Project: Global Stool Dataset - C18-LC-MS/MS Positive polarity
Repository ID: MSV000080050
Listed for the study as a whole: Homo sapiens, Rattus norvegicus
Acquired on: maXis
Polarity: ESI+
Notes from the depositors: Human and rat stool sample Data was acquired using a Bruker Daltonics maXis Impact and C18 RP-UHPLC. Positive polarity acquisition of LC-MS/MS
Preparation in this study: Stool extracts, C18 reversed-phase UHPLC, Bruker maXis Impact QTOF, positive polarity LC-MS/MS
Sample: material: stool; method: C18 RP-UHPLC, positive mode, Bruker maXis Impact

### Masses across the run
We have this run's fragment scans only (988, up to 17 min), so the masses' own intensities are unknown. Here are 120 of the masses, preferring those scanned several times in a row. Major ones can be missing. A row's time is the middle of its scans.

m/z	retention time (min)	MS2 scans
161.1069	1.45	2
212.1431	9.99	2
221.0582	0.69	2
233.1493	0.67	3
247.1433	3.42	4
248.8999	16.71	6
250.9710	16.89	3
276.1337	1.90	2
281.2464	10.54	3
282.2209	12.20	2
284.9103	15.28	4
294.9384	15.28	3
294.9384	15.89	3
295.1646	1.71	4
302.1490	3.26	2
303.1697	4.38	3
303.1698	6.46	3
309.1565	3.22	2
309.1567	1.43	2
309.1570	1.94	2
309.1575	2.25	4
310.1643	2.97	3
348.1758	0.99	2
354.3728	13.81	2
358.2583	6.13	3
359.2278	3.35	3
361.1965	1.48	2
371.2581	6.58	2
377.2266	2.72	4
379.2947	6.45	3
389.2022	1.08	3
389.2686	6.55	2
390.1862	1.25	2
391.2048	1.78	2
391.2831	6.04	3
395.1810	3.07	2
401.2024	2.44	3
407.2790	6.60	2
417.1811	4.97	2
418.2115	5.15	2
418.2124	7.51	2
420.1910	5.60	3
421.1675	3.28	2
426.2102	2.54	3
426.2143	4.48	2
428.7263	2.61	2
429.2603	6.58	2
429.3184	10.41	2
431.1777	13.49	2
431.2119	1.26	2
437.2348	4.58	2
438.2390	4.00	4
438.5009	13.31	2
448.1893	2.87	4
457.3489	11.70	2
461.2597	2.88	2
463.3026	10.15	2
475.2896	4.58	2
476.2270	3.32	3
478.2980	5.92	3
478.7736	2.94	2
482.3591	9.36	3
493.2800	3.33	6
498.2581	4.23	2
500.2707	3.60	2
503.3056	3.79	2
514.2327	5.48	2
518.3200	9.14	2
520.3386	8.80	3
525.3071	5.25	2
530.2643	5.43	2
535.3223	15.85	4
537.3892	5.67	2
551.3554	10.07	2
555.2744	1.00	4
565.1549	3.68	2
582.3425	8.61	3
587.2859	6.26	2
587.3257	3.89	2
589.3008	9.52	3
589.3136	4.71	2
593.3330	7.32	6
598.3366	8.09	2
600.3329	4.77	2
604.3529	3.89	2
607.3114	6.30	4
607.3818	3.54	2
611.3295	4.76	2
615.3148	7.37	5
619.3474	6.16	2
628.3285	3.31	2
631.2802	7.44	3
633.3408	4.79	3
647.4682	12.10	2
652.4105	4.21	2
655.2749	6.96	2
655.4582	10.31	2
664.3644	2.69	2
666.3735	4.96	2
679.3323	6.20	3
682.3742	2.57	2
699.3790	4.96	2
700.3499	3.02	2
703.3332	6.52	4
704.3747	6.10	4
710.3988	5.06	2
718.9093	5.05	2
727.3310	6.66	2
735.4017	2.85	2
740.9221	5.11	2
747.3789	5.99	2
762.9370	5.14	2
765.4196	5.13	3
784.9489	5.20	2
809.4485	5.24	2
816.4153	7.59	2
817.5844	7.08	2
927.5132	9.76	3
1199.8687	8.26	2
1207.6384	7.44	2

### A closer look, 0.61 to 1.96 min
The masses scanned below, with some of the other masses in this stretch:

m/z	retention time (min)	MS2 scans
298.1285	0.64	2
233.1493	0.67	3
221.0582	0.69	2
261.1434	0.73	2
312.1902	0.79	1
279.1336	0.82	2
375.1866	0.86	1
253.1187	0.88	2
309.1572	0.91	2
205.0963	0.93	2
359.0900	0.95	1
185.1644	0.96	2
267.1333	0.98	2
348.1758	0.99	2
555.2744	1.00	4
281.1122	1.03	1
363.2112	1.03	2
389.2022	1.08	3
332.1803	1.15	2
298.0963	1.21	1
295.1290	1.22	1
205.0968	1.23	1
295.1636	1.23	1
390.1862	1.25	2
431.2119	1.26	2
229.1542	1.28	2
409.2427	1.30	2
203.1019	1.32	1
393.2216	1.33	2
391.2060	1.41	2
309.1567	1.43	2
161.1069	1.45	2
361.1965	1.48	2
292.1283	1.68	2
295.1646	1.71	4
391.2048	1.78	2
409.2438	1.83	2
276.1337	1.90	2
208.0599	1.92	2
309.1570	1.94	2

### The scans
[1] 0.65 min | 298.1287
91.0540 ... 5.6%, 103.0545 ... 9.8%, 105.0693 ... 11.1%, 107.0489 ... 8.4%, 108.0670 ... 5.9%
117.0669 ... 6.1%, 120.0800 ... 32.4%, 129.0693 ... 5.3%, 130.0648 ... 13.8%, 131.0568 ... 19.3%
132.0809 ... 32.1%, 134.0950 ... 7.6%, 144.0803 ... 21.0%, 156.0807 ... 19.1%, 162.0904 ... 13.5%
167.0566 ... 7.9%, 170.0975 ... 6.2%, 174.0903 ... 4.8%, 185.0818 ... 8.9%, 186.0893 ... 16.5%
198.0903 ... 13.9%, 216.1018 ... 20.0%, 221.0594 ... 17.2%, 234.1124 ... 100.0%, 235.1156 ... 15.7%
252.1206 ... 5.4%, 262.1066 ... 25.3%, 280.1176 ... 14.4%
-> Likely formula C14H19NO6 ([M+H]+, ion C14H20NO6+). Class: Carboxylic acids and derivatives.
Ranked candidates for C14H19NO6 [M+H]+: O=C(O)C(Cc1ccccc1)NCC1(O)OCC(O)C1O 0.28; O=CC(NC(Cc1ccccc1)C(=O)O)C(O)C(O)CO (in silico) 0.05; O=C(O)C(Cc1ccccc1)N=CC(O)C(O)C(O)CO (in silico) 0.03; something else 0.64
Peaks: m/z 280.1176 C14H18NO5+ (H2O lost); m/z 262.1066 C14H16NO4+ (2 H2O lost); m/z 252.1206 C13H18NO4+ (CH2O2 lost); m/z 234.1124 C13H16NO3+ (CH2O2 + H2O lost); m/z 216.1018 C13H14NO2+; m/z 198.0903 C13H12NO+; m/z 174.0903 C11H12NO+ (C3H8O5 lost); m/z 162.0904 C10H12NO+ (C4H8O5 lost); m/z 156.0807 C11H10N+; m/z 144.0803 C10H10N+ (C4H10O6 lost); m/z 134.0950 C9H12N+ (C5H8O6 lost); m/z 132.0809 C9H10N+ (C5H10O6 lost); m/z 130.0648 C9H8N+ (C5H12O6 lost); m/z 129.0693 C10H9+ (C4H11NO6 lost); m/z 120.0800 C8H10N+ (C6H10O6 lost); m/z 107.0489 C7H7O+ (C7H13NO5 lost); m/z 105.0693 C8H9+ (C6H11NO6 lost); m/z 103.0545 C8H7+ (C6H13NO6 lost); m/z 91.0540 C7H7+

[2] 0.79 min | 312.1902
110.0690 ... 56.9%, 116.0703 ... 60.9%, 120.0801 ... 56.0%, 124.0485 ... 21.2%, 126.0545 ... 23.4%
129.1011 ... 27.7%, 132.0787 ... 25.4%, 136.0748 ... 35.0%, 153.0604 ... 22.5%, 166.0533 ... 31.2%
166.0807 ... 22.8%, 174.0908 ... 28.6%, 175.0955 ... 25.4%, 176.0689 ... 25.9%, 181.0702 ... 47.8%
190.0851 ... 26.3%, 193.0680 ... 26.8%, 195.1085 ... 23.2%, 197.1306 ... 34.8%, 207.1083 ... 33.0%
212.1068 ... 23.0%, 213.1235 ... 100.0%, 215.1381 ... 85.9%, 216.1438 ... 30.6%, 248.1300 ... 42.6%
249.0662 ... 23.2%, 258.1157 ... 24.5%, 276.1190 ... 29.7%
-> Tentative composition C15H26N3O4+. A better scan would help confirm this.

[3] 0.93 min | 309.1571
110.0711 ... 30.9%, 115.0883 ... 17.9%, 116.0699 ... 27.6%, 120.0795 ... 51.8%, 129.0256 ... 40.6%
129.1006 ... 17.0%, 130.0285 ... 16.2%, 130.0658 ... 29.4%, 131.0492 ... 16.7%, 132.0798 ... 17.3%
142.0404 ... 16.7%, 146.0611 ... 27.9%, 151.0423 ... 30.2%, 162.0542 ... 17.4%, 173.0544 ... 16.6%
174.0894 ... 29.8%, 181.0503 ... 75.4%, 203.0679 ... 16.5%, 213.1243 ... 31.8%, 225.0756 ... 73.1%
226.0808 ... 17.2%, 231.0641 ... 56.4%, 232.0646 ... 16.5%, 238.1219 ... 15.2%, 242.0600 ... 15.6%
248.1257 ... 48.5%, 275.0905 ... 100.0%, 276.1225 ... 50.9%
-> By mass alone: 132.0798 C9H10N+, 120.0795 C8H10N+, 116.0699 C5H10NO2+.

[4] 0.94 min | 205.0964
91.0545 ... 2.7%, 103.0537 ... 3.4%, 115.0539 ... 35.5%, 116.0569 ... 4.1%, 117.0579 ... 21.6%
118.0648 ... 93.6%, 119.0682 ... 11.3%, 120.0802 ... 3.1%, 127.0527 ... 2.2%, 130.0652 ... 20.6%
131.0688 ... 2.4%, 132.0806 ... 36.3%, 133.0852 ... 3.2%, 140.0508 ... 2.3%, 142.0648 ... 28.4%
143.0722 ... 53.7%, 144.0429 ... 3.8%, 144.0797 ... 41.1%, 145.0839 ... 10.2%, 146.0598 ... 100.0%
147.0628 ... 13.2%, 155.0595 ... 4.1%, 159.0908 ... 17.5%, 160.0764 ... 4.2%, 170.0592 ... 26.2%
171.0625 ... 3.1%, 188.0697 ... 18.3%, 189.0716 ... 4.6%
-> Tryptophan, C11H12N2O2, [M+H]+, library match (level 2). SMILES NC(Cc1c[nH]c2ccccc12)C(=O)O. (Organoheterocyclic compounds > Indoles and derivatives).
Peaks: m/z 188.0697 C11H10NO2+ (NH3 lost); m/z 170.0592 C11H8NO+ (H2O + NH3 lost); m/z 159.0908 C10H11N2+ tryptophan immonium; m/z 146.0598 C9H8NO+ (C2H5NO lost); m/z 144.0797 C10H10N+ (CH3NO2 lost); m/z 143.0722 C10H9N+•; m/z 142.0648 C10H8N+ (CH5NO2 lost); m/z 132.0806 C9H10N+ (piece *Cc1c[nH]c2ccccc12); m/z 130.0652 C9H8N+ indolylmethyl (quinolinium); m/z 118.0648 C8H8N+ (piece *c1c[nH]c2ccccc12); m/z 117.0579 C8H7N+•; m/z 115.0539 C9H7+ (C2H6N2O2 lost); m/z 91.0545 C7H7+ (C4H6N2O2 lost)

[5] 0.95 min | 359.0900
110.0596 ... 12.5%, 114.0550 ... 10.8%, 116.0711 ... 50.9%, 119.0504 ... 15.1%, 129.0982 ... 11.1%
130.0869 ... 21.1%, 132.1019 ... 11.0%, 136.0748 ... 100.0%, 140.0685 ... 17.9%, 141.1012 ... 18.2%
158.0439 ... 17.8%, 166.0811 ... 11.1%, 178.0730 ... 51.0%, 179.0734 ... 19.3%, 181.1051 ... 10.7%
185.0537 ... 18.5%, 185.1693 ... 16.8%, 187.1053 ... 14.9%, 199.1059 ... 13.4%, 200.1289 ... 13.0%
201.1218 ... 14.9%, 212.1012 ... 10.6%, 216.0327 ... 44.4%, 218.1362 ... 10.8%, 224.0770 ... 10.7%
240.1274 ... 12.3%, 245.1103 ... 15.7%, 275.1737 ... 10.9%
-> By mass alone: 132.1019 C6H14NO2+, 116.0711 C5H10NO2+, 114.0550 C5H8NO2+.

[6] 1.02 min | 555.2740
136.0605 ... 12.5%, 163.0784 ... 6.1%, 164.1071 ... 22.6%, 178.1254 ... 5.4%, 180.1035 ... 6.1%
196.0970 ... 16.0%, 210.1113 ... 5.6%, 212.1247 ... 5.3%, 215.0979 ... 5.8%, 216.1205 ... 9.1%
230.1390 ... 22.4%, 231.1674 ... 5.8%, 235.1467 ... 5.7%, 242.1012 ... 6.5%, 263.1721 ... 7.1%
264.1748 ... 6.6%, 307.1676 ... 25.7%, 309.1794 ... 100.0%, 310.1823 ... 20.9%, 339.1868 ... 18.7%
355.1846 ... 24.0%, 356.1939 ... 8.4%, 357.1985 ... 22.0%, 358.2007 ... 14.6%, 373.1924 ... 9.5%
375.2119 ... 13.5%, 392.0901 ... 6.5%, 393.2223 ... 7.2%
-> Losses from the precursor: C6H12O6 to 375.2119. By mass alone: 164.1071 C10H14NO+.

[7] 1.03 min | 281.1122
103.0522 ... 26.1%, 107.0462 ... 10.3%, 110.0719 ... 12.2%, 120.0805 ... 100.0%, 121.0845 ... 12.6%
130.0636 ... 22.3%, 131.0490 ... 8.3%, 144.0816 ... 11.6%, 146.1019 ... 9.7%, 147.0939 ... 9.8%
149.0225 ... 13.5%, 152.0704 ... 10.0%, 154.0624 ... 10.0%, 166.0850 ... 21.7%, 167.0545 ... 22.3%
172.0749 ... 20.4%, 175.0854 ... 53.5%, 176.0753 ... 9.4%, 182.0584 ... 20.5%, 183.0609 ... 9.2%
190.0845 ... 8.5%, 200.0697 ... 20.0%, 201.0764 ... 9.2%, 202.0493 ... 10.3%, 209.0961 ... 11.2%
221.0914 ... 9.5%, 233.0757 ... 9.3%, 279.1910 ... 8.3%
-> [M+H]+ of C13H16N2O5; a weak lead is Asp-Phe, NC(CC(=O)O)C(=O)NC(Cc1ccccc1)C(=O)O or something close to it. Class: Carboxylic acids and derivatives.
Peaks: m/z 221.0914 C11H13N2O3+ (C2H4O2 lost); m/z 202.0493 C11H8NO3+; m/z 200.0697 C12H10NO2+; m/z 190.0845 C11H12NO2+ (C2H5NO3 lost); m/z 182.0584 C12H8NO+; m/z 175.0854 C10H11N2O+ (C3H6O4 lost); m/z 172.0749 C11H10NO+ (C2H7NO4 lost); m/z 166.0850 C9H12NO2+ (C4H5NO3 lost); m/z 154.0624 C8H10O3+•; m/z 152.0704 C8H10NO2+ (C5H7NO3 lost); m/z 149.0225 C8H5O3+ (C5H12N2O2 lost); m/z 131.0490 C9H7O+ (C4H10N2O4 lost); m/z 120.0805 C8H10N+ (C5H7NO5 lost)

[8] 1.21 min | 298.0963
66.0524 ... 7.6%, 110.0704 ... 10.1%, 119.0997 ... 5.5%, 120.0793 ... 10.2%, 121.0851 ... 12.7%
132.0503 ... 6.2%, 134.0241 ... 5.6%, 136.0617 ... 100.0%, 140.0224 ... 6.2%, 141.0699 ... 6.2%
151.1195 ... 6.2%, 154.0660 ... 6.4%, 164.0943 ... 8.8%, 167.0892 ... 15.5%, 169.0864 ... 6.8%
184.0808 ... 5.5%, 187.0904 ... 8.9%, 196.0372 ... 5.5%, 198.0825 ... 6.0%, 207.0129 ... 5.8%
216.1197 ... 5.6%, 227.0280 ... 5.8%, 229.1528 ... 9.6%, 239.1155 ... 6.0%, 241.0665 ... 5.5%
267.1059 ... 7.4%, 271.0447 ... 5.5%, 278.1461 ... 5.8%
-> Likely formula C11H15N5O3S ([M+H]+, ion C11H16N5O3S+). A better scan would help confirm this.
Peaks: m/z 187.0904 C8H15N2OS+ (C3HN3O2 lost); m/z 136.0617 C5H6N5+ (C6H10O3S lost); m/z 134.0241 C7H4NO2+ (C4H12N4OS lost); m/z 121.0851 C5H13O3+ (C6H3N5S lost); m/z 110.0704 C5H8N3+ (C6H8N2O3S lost)

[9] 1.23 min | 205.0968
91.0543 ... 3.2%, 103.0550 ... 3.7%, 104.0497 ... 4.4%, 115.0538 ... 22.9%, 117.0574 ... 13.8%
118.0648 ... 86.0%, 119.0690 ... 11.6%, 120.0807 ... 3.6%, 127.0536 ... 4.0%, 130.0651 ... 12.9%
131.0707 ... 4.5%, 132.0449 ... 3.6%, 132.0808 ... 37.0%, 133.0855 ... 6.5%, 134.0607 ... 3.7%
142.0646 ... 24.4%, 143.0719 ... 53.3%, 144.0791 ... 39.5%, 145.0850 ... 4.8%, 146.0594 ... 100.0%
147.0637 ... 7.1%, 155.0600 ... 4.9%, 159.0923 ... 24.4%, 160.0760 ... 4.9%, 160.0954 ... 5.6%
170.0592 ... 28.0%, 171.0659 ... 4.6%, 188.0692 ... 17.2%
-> [M+H]+, C11H12N2O2, NC(Cc1c[nH]c2ccccc12)C(=O)O, Tryptophan [level 2]. Compound class: Indoles and derivatives.
Peaks: m/z 188.0692 C11H10NO2+ (NH3 lost); m/z 170.0592 C11H8NO+ (H2O + NH3 lost); m/z 146.0594 C9H8NO+ (C2H5NO lost); m/z 143.0719 C10H9N+•; m/z 142.0646 C10H8N+ (CH5NO2 lost); m/z 132.0808 C9H10N+ (piece *Cc1c[nH]c2ccccc12); m/z 130.0651 C9H8N+ indolylmethyl (quinolinium); m/z 127.0536 C10H7+ (CH6N2O2 lost); m/z 118.0648 C8H8N+ (piece *c1c[nH]c2ccccc12); m/z 117.0574 C8H7N+•; m/z 115.0538 C9H7+ (C2H6N2O2 lost); m/z 91.0543 C7H7+ (C4H6N2O2 lost)

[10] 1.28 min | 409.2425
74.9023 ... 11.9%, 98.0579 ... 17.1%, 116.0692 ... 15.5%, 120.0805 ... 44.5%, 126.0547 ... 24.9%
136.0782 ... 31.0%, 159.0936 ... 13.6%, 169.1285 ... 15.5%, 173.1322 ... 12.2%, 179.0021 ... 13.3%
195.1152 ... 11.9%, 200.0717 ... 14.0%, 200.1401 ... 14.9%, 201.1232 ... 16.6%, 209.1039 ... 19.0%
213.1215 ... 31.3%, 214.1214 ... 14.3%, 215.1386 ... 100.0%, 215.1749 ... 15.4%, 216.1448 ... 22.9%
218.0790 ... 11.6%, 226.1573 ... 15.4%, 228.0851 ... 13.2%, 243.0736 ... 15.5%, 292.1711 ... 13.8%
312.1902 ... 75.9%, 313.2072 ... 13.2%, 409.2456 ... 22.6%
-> By mass alone: 173.1322 C13H17+, 126.0547 C6H8NO2+, 120.0805 C8H10N+.

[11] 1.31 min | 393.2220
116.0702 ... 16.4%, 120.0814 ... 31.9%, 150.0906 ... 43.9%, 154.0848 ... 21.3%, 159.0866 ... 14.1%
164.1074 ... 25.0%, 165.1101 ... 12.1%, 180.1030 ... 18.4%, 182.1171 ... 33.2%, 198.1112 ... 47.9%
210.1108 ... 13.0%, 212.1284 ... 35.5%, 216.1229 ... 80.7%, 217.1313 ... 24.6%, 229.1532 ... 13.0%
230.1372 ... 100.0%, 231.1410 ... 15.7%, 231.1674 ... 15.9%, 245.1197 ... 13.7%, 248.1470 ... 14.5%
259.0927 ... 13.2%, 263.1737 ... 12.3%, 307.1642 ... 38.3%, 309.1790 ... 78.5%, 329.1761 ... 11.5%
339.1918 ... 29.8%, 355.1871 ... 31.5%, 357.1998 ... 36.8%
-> Likely formula C17H32N2O8 ([M+H]+, ion C17H33N2O8+). Class: Carboxylic acids and derivatives.
Peaks: m/z 357.1998 C17H29N2O6+ (2 H2O lost); m/z 339.1918 C17H27N2O5+ (3 H2O lost); m/z 309.1790 C16H25N2O4+; m/z 307.1642 C16H23N2O4+; m/z 263.1737 C15H23N2O2+; m/z 248.1470 C11H22NO5+ (C6H11NO3 lost); m/z 230.1372 C11H20NO4+ (C6H13NO4 lost); m/z 229.1532 C11H21N2O3+ (C6H12O5 lost); m/z 216.1229 C10H18NO4+ (C7H15NO4 lost); m/z 212.1284 C11H18NO3+ (C6H15NO5 lost); m/z 210.1108 C11H16NO3+; m/z 198.1112 C10H16NO3+ (C7H17NO5 lost); m/z 182.1171 C10H16NO2+; m/z 154.0848 C8H12NO2+; m/z 150.0906 C9H12NO+; m/z 116.0702 C5H10NO2+

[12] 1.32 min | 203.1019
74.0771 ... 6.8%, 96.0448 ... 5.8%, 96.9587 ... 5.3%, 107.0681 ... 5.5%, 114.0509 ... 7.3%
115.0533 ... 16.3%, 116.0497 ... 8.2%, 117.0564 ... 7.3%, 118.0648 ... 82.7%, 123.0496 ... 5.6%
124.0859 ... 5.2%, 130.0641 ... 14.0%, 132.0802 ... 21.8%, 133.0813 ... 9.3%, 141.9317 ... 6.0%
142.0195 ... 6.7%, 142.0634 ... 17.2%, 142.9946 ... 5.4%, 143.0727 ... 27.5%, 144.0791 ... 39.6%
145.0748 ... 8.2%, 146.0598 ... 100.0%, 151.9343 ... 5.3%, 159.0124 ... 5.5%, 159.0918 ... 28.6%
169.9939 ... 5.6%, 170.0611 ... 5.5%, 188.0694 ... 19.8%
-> By mass alone: 124.0859 C6H10N3+, 96.0448 C5H6NO+.

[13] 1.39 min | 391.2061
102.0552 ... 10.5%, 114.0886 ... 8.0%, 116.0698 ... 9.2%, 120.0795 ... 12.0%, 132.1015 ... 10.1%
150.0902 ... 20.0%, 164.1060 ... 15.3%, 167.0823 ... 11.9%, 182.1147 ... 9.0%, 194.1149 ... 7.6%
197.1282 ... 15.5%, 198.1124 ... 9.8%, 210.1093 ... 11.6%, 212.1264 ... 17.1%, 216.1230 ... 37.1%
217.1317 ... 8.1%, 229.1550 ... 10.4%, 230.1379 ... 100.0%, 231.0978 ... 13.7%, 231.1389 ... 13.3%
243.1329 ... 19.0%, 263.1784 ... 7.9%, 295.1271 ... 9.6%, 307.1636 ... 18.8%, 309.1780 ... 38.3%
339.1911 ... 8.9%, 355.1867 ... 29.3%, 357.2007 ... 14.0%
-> Likely formula C17H30N2O8 ([M+H]+, ion C17H31N2O8+). Class: Carboxylic acids and derivatives.
Ranked candidates for C17H30N2O8 [M+H]+: CC(C)CC(NCC(=O)C(O)C(O)C(O)CO)C(=O)N1CCCC1C(=O)O (in silico) 0.12; CCC(C)C(NCC(=O)C(O)C(O)C(O)CO)C(=O)N1CCCC1C(=O)O (in silico) 0.04; something else 0.84
Peaks: m/z 355.1867 C17H27N2O6+ (2 H2O lost); m/z 309.1780 C16H25N2O4+; m/z 307.1636 C16H23N2O4+; m/z 295.1271 C14H19N2O5+; m/z 243.1329 C11H19N2O4+ (C6H12O4 lost); m/z 231.0978 C9H15N2O5+ (C8H16O3 lost); m/z 230.1379 C11H20NO4+ (C6H11NO4 lost); m/z 229.1550 C11H21N2O3+ (C6H10O5 lost); m/z 216.1230 C10H18NO4+ (C7H13NO4 lost); m/z 212.1264 C11H18NO3+ (C6H13NO5 lost); m/z 198.1124 C10H16NO3+ (C7H15NO5 lost); m/z 197.1282 C10H17N2O2+ (C7H14O6 lost); m/z 164.1060 C10H14NO+; m/z 150.0902 C9H12NO+; m/z 132.1015 C6H14NO2+; m/z 120.0795 C8H10N+; m/z 116.0698 C5H10NO2+; m/z 102.0552 C4H8NO2+

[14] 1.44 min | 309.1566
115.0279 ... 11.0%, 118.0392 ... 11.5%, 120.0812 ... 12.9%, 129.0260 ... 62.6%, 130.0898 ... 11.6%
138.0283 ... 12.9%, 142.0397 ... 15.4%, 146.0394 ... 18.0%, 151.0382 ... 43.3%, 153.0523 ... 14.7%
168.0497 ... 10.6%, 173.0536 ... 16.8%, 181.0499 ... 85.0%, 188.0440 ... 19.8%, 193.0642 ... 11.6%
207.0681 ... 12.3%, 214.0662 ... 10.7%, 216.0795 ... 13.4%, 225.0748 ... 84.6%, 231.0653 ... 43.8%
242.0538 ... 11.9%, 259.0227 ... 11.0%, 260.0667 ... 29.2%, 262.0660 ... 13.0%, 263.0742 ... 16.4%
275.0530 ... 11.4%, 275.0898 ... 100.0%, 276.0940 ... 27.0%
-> By mass alone: 120.0812 C8H10N+, 118.0392 C6H4N3+.

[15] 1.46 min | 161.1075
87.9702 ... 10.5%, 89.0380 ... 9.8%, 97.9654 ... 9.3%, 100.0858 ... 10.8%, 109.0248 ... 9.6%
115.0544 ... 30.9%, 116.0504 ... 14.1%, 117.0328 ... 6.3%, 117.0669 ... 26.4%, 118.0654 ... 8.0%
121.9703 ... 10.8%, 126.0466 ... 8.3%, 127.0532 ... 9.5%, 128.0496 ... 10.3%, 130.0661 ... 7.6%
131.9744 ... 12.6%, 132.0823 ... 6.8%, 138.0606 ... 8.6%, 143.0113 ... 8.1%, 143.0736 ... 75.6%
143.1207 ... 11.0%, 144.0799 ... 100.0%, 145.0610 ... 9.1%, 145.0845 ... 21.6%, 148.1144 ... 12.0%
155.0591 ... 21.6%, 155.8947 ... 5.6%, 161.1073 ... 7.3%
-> Tentative composition C10H13N2+. A better scan would help confirm this.

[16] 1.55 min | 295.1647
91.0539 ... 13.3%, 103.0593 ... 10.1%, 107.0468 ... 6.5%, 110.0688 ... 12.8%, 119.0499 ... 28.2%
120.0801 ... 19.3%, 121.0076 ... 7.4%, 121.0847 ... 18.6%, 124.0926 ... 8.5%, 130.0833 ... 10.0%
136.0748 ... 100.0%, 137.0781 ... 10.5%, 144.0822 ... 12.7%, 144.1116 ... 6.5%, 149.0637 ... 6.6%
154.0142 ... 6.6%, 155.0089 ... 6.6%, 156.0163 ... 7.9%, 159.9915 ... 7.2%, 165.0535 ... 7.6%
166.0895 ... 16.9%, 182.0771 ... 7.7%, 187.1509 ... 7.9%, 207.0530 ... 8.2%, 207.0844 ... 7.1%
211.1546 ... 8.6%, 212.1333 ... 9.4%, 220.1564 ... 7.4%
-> Likely formula C15H22N2O4 ([M+H]+, ion C15H23N2O4+). Class: Carboxylic acids and derivatives.
Peaks: m/z 165.0535 C9H9O3+ (C6H14N2O lost); m/z 155.0089 C5H3N2O4+ (C10H20 lost); m/z 136.0748 C8H10NO+ (C7H13NO3 lost); m/z 121.0847 C5H13O3+ (C10H10N2O lost); m/z 120.0801 C8H10N+ (C7H13NO4 lost); m/z 91.0539 C7H7+

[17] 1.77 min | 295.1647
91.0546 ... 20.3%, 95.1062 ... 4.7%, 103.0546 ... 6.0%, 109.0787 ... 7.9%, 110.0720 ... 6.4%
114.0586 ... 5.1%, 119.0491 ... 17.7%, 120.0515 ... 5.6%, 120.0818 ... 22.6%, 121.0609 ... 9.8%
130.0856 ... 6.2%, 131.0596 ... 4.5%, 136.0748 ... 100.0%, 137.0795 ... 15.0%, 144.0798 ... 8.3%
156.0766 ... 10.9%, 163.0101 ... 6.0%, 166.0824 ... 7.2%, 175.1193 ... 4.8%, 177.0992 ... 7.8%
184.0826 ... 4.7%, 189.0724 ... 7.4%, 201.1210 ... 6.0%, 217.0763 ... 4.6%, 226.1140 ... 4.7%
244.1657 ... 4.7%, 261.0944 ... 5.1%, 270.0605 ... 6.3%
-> Likely formula C15H22N2O4 ([M+H]+, ion C15H23N2O4+). Class: Carboxylic acids and derivatives.
Peaks: m/z 144.0798 C10H10N+ (C5H13NO4 lost); m/z 136.0748 C8H10NO+ (C7H13NO3 lost); m/z 131.0596 C8H7N2+ (C7H16O4 lost); m/z 130.0856 C6H12NO2+ (C9H11NO2 lost); m/z 121.0609 C3H9N2O3+ (C12H14O lost); m/z 119.0491 C8H7O+ (C7H16N2O3 lost); m/z 103.0546 C8H7+ (C7H16N2O4 lost); m/z 91.0546 C7H7+

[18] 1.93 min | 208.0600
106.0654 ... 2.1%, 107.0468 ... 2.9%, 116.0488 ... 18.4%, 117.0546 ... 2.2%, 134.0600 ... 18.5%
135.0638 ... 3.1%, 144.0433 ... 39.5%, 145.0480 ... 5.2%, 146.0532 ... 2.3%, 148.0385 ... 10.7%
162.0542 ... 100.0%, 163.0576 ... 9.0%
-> Likely formula C10H9NO4 ([M+H]+, ion C10H10NO4+). Class: Indoles and derivatives.
Ranked candidates for C10H9NO4 [M+H]+: 2-(7-hydroxy-2-oxo-1,3-dihydroindol-3-yl)acetic acid, O=C(O)CC1C(=O)Nc2c(O)cccc21 0.14; 2-(6-hydroxy-2-oxo-1,3-dihydroindol-3-yl)acetic acid, O=C(O)CC1C(=O)Nc2cc(O)ccc21 0.05; 2-(5-hydroxy-2-oxo-1,3-dihydroindol-3-yl)acetic acid, O=C(O)CC1C(=O)Nc2ccc(O)cc21 (in silico) 0.03; something else 0.78
Peaks: m/z 162.0542 C9H8NO2+ (CH2O2 lost); m/z 148.0385 C8H6NO2+ (C2H4O2 lost); m/z 144.0433 C9H6NO+ (CH2O2 + H2O lost); m/z 134.0600 C8H8NO+ (C2H2O3 lost); m/z 116.0488 C8H6N+ (C2H4O4 lost)

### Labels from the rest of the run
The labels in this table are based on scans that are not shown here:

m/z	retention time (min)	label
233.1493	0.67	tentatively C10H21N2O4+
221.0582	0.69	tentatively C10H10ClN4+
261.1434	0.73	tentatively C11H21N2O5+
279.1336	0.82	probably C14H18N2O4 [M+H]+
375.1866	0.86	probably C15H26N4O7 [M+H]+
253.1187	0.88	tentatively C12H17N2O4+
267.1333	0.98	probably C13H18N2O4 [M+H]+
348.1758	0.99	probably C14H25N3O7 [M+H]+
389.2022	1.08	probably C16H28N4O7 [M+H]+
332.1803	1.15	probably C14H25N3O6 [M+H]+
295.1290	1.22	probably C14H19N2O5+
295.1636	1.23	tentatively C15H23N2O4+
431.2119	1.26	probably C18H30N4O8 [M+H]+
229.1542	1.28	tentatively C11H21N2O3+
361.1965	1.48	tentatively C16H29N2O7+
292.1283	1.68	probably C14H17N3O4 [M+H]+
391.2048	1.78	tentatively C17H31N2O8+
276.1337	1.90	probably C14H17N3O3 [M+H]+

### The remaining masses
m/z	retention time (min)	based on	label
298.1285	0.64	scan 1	probably C14H19NO6 [M+H]+
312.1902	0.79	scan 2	tentatively C15H26N3O4+
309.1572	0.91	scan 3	unassigned
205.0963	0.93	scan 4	putatively Tryptophan, C11H12N2O2 [M+H]+
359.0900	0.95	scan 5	unassigned
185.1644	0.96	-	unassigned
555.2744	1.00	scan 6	unassigned
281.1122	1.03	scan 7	tentatively Asp-Phe or an isomer, C13H16N2O5 [M+H]+
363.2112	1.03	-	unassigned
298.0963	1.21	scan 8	probably C11H15N5O3S [M+H]+
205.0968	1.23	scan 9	putatively Tryptophan, C11H12N2O2 [M+H]+
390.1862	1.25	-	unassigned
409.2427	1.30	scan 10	unassigned
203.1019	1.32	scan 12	unassigned
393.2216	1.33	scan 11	probably C17H32N2O8 [M+H]+
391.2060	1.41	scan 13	probably C17H30N2O8 [M+H]+
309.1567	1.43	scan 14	unassigned
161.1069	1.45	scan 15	tentatively C10H13N2+
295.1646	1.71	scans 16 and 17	probably C15H22N2O4 [M+H]+
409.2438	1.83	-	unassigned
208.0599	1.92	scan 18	probably C10H9NO4 [M+H]+
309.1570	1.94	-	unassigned